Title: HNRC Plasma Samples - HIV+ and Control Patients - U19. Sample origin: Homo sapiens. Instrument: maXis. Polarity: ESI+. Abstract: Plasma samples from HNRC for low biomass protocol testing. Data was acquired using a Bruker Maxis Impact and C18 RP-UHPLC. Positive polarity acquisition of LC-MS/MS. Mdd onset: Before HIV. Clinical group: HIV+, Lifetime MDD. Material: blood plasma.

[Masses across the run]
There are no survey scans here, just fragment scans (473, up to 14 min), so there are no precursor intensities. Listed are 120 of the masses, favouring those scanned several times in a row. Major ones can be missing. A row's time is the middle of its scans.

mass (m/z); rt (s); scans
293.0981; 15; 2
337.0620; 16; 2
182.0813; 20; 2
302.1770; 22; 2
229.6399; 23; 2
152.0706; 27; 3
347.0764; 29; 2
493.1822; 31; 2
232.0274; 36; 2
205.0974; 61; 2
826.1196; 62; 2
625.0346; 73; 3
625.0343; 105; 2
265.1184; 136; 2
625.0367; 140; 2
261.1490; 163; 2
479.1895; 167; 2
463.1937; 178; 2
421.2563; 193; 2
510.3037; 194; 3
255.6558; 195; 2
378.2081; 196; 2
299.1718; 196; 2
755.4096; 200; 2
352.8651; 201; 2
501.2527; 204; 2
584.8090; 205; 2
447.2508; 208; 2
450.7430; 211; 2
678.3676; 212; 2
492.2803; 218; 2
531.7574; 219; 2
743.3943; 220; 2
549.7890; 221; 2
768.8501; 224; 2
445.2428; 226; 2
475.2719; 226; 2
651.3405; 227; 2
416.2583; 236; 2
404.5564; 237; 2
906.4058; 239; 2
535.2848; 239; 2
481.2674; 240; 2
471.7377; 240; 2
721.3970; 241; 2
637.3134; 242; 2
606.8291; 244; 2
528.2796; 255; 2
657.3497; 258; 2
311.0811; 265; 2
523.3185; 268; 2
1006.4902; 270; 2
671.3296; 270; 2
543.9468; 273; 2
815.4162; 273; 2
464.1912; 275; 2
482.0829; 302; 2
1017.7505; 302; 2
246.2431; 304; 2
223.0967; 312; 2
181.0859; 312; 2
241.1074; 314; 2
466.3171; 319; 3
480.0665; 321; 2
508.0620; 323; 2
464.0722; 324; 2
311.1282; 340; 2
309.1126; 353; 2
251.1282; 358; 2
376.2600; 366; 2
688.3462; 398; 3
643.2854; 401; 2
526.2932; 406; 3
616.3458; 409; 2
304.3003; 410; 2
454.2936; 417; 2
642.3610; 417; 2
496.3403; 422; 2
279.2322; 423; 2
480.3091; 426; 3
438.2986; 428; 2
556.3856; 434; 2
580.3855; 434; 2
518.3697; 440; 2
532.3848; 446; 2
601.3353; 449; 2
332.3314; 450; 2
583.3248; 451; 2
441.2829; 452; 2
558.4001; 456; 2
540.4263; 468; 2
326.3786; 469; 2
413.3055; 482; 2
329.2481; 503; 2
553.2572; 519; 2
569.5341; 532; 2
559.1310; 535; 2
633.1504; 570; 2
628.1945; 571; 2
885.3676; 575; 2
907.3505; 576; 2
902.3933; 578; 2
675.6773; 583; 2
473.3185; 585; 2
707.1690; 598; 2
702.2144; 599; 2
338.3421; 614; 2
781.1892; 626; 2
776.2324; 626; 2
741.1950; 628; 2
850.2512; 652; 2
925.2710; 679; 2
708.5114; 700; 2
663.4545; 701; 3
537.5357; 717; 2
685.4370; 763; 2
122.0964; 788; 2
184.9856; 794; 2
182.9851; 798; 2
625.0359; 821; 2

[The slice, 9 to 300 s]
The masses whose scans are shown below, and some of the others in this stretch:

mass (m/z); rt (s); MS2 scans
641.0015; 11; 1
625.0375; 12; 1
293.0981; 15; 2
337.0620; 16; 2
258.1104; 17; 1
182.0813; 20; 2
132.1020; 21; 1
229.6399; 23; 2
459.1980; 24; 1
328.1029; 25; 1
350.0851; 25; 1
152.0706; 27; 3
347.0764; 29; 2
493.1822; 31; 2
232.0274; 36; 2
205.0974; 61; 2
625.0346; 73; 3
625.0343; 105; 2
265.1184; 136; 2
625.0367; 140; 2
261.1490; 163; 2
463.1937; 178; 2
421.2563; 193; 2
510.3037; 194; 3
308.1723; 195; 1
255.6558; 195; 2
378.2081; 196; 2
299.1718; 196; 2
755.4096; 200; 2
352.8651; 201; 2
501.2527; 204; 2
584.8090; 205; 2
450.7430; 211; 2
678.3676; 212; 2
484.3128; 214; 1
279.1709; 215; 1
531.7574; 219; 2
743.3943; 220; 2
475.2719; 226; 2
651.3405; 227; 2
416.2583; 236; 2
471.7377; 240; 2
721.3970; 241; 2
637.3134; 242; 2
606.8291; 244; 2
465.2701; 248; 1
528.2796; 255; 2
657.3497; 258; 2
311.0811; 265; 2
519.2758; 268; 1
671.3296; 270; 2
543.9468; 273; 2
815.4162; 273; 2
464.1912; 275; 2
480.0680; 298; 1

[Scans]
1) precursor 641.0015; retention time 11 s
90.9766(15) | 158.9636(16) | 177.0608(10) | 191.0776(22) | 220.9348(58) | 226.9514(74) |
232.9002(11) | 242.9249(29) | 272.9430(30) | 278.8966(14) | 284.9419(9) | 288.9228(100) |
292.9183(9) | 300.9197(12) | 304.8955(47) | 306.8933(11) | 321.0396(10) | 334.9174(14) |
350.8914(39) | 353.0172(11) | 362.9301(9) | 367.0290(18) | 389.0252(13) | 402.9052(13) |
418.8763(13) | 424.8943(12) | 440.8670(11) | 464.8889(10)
Likely inorganic or metal-containing ion. (p = 0.80)

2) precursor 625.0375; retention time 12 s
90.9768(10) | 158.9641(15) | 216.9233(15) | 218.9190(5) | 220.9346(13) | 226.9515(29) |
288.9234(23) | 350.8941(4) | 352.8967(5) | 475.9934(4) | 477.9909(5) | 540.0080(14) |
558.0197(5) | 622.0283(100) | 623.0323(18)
Likely inorganic or metal-containing ion. (p = 0.80)

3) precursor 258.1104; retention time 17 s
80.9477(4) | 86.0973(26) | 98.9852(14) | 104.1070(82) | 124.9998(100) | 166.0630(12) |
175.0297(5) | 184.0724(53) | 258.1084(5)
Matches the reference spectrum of Glycero-3-phosphocholine. Formula C8H20NO6P, ion [M+H]+, structure C[N+](C)(C)CCOP(=O)([O-])OCC(O)CO. Stereochemistry is not determined.
Annotated peaks: 258.1084 C8H21NO6P+ precursor | 166.0630 C5H13NO3P+ from *P(=O)([O-])OCC[N+](C)(C)C | 124.9998 C2H6O4P+ (C6H15NO2 lost) | 104.1070 C5H14NO+ choline | 98.9852 H4O4P+ (C8H17NO2 lost) | 86.0973 C5H12N+ (C3H9O6P lost)

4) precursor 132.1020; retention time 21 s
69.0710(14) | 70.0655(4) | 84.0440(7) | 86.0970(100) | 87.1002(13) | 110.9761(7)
Tentatively Leucine, CC(C)CC(N)C(=O)O or a related isomer (C6H13NO2, [M+H]+). (p = 0.62).
Annotated peaks: 86.0970 C5H12N+ (CH2O2 lost) | 84.0440 C4H6NO+ | 70.0655 C4H8N+ (C2H6O2 lost)

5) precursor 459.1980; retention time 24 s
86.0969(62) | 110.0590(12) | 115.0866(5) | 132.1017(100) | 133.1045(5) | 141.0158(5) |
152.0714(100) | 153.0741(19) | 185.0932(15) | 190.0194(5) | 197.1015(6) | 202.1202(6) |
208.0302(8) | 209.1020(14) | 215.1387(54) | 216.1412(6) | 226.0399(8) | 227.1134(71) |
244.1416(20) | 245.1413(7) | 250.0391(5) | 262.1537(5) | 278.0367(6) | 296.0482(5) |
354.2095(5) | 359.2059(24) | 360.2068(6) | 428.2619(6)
Fragments with one fitting formula: 132.1017 C6H14NO2+, 115.0866 C5H11N2O+, 86.0969 C5H12N+.

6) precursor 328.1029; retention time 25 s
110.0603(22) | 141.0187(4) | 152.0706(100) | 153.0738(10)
Acetaminophen glucuronide, CC(=O)Nc1ccc(OC2OC(C(=O)O)C(O)C(O)C2O)cc1 or a close isomer (C14H17NO8, [M+H]+). (p = 0.91).
Annotated peaks: 152.0706 C8H10NO2+ (C6H8O6 lost) | 141.0187 C6H5O4+ (C8H13NO4 lost) | 110.0603 C6H8NO+

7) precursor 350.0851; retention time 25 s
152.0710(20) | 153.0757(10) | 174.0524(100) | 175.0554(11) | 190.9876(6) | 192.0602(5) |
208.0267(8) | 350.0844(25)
Appears at about the same time as scan 6, and together they fit one molecule, C14H17NO8, as [M+H]+ there and [M+Na]+ here. Likely Acetaminophen glucuronide, CC(=O)Nc1ccc(OC2OC(C(=O)O)C(O)C(O)C2O)cc1 or a close isomer (C14H17NO8, [M+Na]+). Another ion of the same compound would help confirm this. (p = 0.85).
Annotated peaks: 350.0844 C14H17NNaO8+ precursor | 174.0524 C8H9NNaO2+ (C6H8O6 lost) | 153.0757 C5H13O5+ (C9H4NNaO3 lost) | 152.0710 C8H10NO2+ (C6H7NaO6 lost)

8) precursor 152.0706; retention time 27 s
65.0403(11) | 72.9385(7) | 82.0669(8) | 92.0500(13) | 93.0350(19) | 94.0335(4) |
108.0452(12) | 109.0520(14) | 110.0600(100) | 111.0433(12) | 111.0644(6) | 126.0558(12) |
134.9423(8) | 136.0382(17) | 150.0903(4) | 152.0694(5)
Likely Acetaminophen, CC(=O)Nc1ccc(O)cc1 (C8H9NO2, [M+H]+). A better scan would help confirm this. (p = 0.86).
Structure candidates for C8H9NO2 [M+H]+, most likely first: Acetaminophen, CC(=O)Nc1ccc(O)cc1, p=0.86 | not listed, p=0.14
Annotated peaks: 152.0694 C8H10NO2+ precursor | 126.0558 C6H8NO2+ (C2H2 lost) | 111.0433 C6H7O2+ (C2H3N lost) | 110.0600 C6H8NO+ (C2H2O lost) | 109.0520 C6H7NO+• | 108.0452 C6H6NO+ (C2H4O lost) | 92.0500 C6H6N+ (C2H4O2 lost)

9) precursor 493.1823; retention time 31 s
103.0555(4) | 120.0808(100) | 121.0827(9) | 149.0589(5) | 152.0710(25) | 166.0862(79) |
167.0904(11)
Fragments with one fitting formula: 152.0710 C8H10NO2+, 120.0808 C8H10N+.

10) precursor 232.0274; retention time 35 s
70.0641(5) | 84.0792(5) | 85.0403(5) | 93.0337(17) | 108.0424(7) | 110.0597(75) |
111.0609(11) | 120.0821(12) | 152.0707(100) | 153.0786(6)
Likely Paracetamol sulfate, CC(=O)Nc1ccc(OS(=O)(=O)O)cc1 (C8H9NO5S, [M+H]+). (p = 0.75).
Structure candidates for C8H9NO5S [M+H]+, most likely first: Paracetamol sulfate, CC(=O)Nc1ccc(OS(=O)(=O)O)cc1, p=0.75 | not listed, p=0.25
Annotated peaks: 152.0707 C8H10NO2+ from *Oc1ccc(NC(C)=O)cc1 | 110.0597 C6H8NO+ (C2H2O4S lost) | 93.0337 C6H5O+ (C2H5NO4S lost)

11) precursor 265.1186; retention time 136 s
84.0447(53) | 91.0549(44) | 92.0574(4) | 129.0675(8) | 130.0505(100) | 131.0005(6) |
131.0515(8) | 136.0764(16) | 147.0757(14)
[M+H]+ of Phenylacetylglutamine (C13H16N2O4); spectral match. N=C(O)CCC(N=C(O)Cc1ccccc1)C(=O)O No standard was run, so an isomer is possible.
Annotated peaks: 147.0757 C5H11N2O3+ (C8H6O lost) | 136.0764 C8H10NO+ from *N=C(O)Cc1ccccc1 | 130.0505 C5H8NO3+ from *C(CCC(=N)O)C(=O)O | 91.0549 C7H7+ benzyl/tropylium | 84.0447 C4H6NO+ (C9H11NO3 lost)

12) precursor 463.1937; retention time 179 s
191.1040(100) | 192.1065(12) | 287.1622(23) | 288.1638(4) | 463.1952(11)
Tentatively abacavir 5'-glucuronide, Nc1nc(NC2CC2)c2ncn(C3C=CC(COC4OC(C(=O)O)C(O)C(O)C4O)C3)c2n1 or a related isomer (C20H26N6O7, [M+H]+). (p = 0.70).
Annotated peaks: 463.1952 C20H27N6O7+ precursor | 287.1622 C14H19N6O+ (C6H8O6 lost) | 191.1040 C8H11N6+

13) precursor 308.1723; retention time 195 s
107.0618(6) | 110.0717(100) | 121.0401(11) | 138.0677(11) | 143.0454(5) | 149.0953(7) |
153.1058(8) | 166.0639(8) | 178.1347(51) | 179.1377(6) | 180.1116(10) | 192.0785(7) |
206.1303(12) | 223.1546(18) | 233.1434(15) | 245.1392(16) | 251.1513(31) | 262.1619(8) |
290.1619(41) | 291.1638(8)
Likely formula C14H21N5O3 ([M+H]+, ion C14H22N5O3+). (p = 0.94).
Structure candidates for C14H21N5O3 [M+H]+, most likely first: CC(C)CC1NC(=O)CNC(=O)C(Cc2cnc[nH]2)NC1=O (in silico), p=0.11 | CC(C)CC1NC(=O)C(Cc2cnc[nH]2)NC(=O)CNC1=O (in silico), p=0.09 | not listed, p=0.80
Annotated peaks: 290.1619 C14H20N5O2+ (H2O lost) | 251.1513 C12H19N4O2+ (C2H3NO lost) | 245.1392 C13H17N4O+ (CH5NO2 lost) | 223.1546 C11H19N4O+ (C3H3NO2 lost) | 178.1347 C10H16N3+ (C4H6N2O3 lost) | 143.0454 C5H7N2O3+ (C9H15N3 lost) | 138.0677 C8H10O2+• | 121.0401 C6H5N2O+ (C8H17N3O2 lost) | 110.0717 C5H8N3+ (C9H14N2O3 lost)

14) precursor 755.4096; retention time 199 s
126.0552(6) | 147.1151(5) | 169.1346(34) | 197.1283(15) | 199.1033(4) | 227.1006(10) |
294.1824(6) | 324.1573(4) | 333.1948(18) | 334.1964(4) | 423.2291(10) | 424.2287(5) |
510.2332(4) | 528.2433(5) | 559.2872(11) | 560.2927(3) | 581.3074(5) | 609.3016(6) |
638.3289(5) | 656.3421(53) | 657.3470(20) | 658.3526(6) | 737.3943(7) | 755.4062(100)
Likely formula C37H54N8O9 ([M+H]+, ion C37H55N8O9+). (p = 0.90). Likely class: Polypeptides.
Annotated peaks: 755.4062 C37H55N8O9+ precursor | 656.3421 C32H46N7O8+ (C5H9NO lost) | 638.3289 C32H44N7O7+ (C5H11NO2 lost) | 609.3016 C26H41N8O9+ (C11H14 lost) | 581.3074 C30H41N6O6+ (C7H14N2O3 lost) | 559.2872 C27H39N6O7+ (C10H16N2O2 lost) | 528.2433 C21H34N7O9+ | 423.2291 C25H31N2O4+ | 324.1573 C16H18N7O+ | 294.1824 C15H24N3O3+ | 199.1033 C4H15N4O5+ | 197.1283 C10H17N2O2+ | 169.1346 C9H17N2O+ | 126.0552 C6H8NO2+

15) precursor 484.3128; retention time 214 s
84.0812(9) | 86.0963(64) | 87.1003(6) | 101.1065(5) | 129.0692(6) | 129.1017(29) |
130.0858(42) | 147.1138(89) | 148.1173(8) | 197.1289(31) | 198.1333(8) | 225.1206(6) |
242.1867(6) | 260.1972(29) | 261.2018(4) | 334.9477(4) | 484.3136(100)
Likely formula C23H41N5O6 ([M+H]+, ion C23H42N5O6+). (p = 0.95). Likely class: Polypeptides.
Structure candidates for C23H41N5O6 [M+H]+, most likely first: CCC(C)C(NC(=O)C1CCC(=O)N1)C(=O)NC(CC(C)C)C(=O)NC(CCCCN)C(=O)O (in silico), p=0.05 | CC(C)CC(NC(=O)C(CC(C)C)NC(=O)C1CCC(=O)N1)C(=O)NC(CCCCN)C(=O)O (in silico), p=0.05 | not listed, p=0.90
Annotated peaks: 484.3136 C23H42N5O6+ precursor | 260.1972 C12H26N3O3+ | 242.1867 C12H24N3O2+ | 197.1289 C10H17N2O2+ | 147.1138 C6H15N2O2+ | 130.0858 C6H12NO2+ | 129.1017 C6H13N2O+ | 129.0692 C10H9+ | 101.1065 C5H13N2+ | 86.0963 C5H12N+ | 84.0812 C5H10N+

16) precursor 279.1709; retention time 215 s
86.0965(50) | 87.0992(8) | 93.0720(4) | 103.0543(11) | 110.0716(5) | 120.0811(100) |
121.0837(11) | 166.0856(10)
Putatively H-Leu-Phe-OH (C15H22N2O3, [M+H]+): CC(C)CC(N)C(=O)NC(Cc1ccccc1)C(=O)O Stereochemistry is not determined.
Annotated peaks: 166.0856 C9H12NO2+ (C6H11NO lost) | 120.0811 C8H10N+ (C7H13NO3 lost) | 103.0543 C8H7+ (C7H16N2O3 lost) | 86.0965 C5H12N+ (C10H11NO3 lost)

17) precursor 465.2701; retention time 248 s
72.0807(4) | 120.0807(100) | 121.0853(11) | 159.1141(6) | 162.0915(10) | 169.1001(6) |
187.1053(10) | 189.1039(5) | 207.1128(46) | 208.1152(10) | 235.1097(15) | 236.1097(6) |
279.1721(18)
Likely formula C23H36N4O6 ([M+H]+, ion C23H37N4O6+). (p = 1.00).
Structure candidates for C23H36N4O6 [M+H]+, most likely first: CC(C)CC(NC(=O)C(Cc1ccccc1)NC(=O)C(CO)NC(=O)C(N)C(C)C)C(=O)O (in silico), p=0.11 | CCC(C)C(NC(=O)C(Cc1ccccc1)NC(=O)C(CO)NC(=O)C(N)C(C)C)C(=O)O (in silico), p=0.05 | not listed, p=0.84
Annotated peaks: 207.1128 C11H15N2O2+ | 162.0915 C10H12NO+ | 120.0807 C8H10N+ | 72.0807 C4H10N+

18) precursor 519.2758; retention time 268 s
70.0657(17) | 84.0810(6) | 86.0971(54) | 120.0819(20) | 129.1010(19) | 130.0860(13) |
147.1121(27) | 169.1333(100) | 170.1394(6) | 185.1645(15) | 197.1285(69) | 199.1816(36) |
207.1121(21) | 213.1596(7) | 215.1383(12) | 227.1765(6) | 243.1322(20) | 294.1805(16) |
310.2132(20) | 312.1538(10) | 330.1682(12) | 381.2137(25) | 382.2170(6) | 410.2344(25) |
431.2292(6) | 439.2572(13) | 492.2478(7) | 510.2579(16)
Fragments with one fitting formula: 169.1333 C9H17N2O+, 86.0971 C5H12N+, 84.0810 C5H10N+, 70.0657 C4H8N+.

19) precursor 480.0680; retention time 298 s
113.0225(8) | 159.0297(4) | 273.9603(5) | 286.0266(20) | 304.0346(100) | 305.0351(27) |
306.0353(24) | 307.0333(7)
Mass differences fit C6H8O6 to 304.0346.

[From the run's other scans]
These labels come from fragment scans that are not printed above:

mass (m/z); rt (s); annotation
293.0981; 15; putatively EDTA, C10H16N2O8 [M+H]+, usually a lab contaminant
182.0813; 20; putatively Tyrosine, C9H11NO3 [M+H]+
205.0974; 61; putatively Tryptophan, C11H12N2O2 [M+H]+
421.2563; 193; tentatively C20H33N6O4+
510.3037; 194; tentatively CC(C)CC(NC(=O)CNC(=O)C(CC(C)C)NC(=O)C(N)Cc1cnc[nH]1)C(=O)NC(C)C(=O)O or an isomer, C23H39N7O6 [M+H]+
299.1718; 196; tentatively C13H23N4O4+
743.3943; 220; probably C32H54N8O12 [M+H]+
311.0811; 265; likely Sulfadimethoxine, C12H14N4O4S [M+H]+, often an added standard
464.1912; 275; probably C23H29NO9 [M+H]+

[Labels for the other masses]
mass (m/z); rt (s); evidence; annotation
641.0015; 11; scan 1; probably an inorganic or metal-containing ion
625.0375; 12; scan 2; probably an inorganic or metal-containing ion
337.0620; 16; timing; probably [M+2Na-H]+ of the molecule that gives 293.0981 (putatively EDTA), usually a lab contaminant
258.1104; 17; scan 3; putatively Glycero-3-phosphocholine, C8H20NO6P [M+H]+
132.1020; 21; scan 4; tentatively Leucine or an isomer, C6H13NO2 [M+H]+
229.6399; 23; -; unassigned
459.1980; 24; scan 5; unassigned
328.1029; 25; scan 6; Acetaminophen glucuronide or an isomer, C14H17NO8 [M+H]+
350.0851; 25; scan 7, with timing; probably [M+Na]+ of the molecule that gives 328.1029 (Acetaminophen glucuronide or an isomer)
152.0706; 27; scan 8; likely Acetaminophen, C8H9NO2 [M+H]+
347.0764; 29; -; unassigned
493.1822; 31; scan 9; unassigned
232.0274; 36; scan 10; likely Paracetamol sulfate, C8H9NO5S [M+H]+
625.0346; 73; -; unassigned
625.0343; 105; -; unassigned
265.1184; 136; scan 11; putatively Phenylacetylglutamine, C13H16N2O4 [M+H]+
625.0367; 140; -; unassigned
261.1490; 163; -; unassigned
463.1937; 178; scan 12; tentatively abacavir 5'-glucuronide or an isomer, C20H26N6O7 [M+H]+
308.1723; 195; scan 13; probably C14H21N5O3 [M+H]+
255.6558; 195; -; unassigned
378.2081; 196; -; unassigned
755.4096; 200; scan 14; probably C37H54N8O9 [M+H]+
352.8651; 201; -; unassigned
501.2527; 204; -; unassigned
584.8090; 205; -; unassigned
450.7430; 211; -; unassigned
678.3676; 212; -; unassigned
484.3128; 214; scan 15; probably C23H41N5O6 [M+H]+
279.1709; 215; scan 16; putatively H-Leu-Phe-OH or an isomer, C15H22N2O3 [M+H]+
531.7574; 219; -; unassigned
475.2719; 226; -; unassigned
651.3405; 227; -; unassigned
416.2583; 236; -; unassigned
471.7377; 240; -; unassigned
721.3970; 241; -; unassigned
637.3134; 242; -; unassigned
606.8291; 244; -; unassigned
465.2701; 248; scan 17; probably C23H36N4O6 [M+H]+
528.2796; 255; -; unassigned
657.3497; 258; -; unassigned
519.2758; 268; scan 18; unassigned
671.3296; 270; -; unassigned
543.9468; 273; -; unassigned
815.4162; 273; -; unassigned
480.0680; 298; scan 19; unassigned

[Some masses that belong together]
- At 15 s, 2 masses probably come from one molecule, putatively EDTA (C10H16N2O8), usually a lab contaminant: 293.0981 [M+H]+ and 337.0620 [M+2Na-H]+.
- At 25 s, 2 masses probably come from one molecule, Acetaminophen glucuronide or an isomer (C14H17NO8): 328.1029 [M+H]+ and 350.0851 [M+Na]+.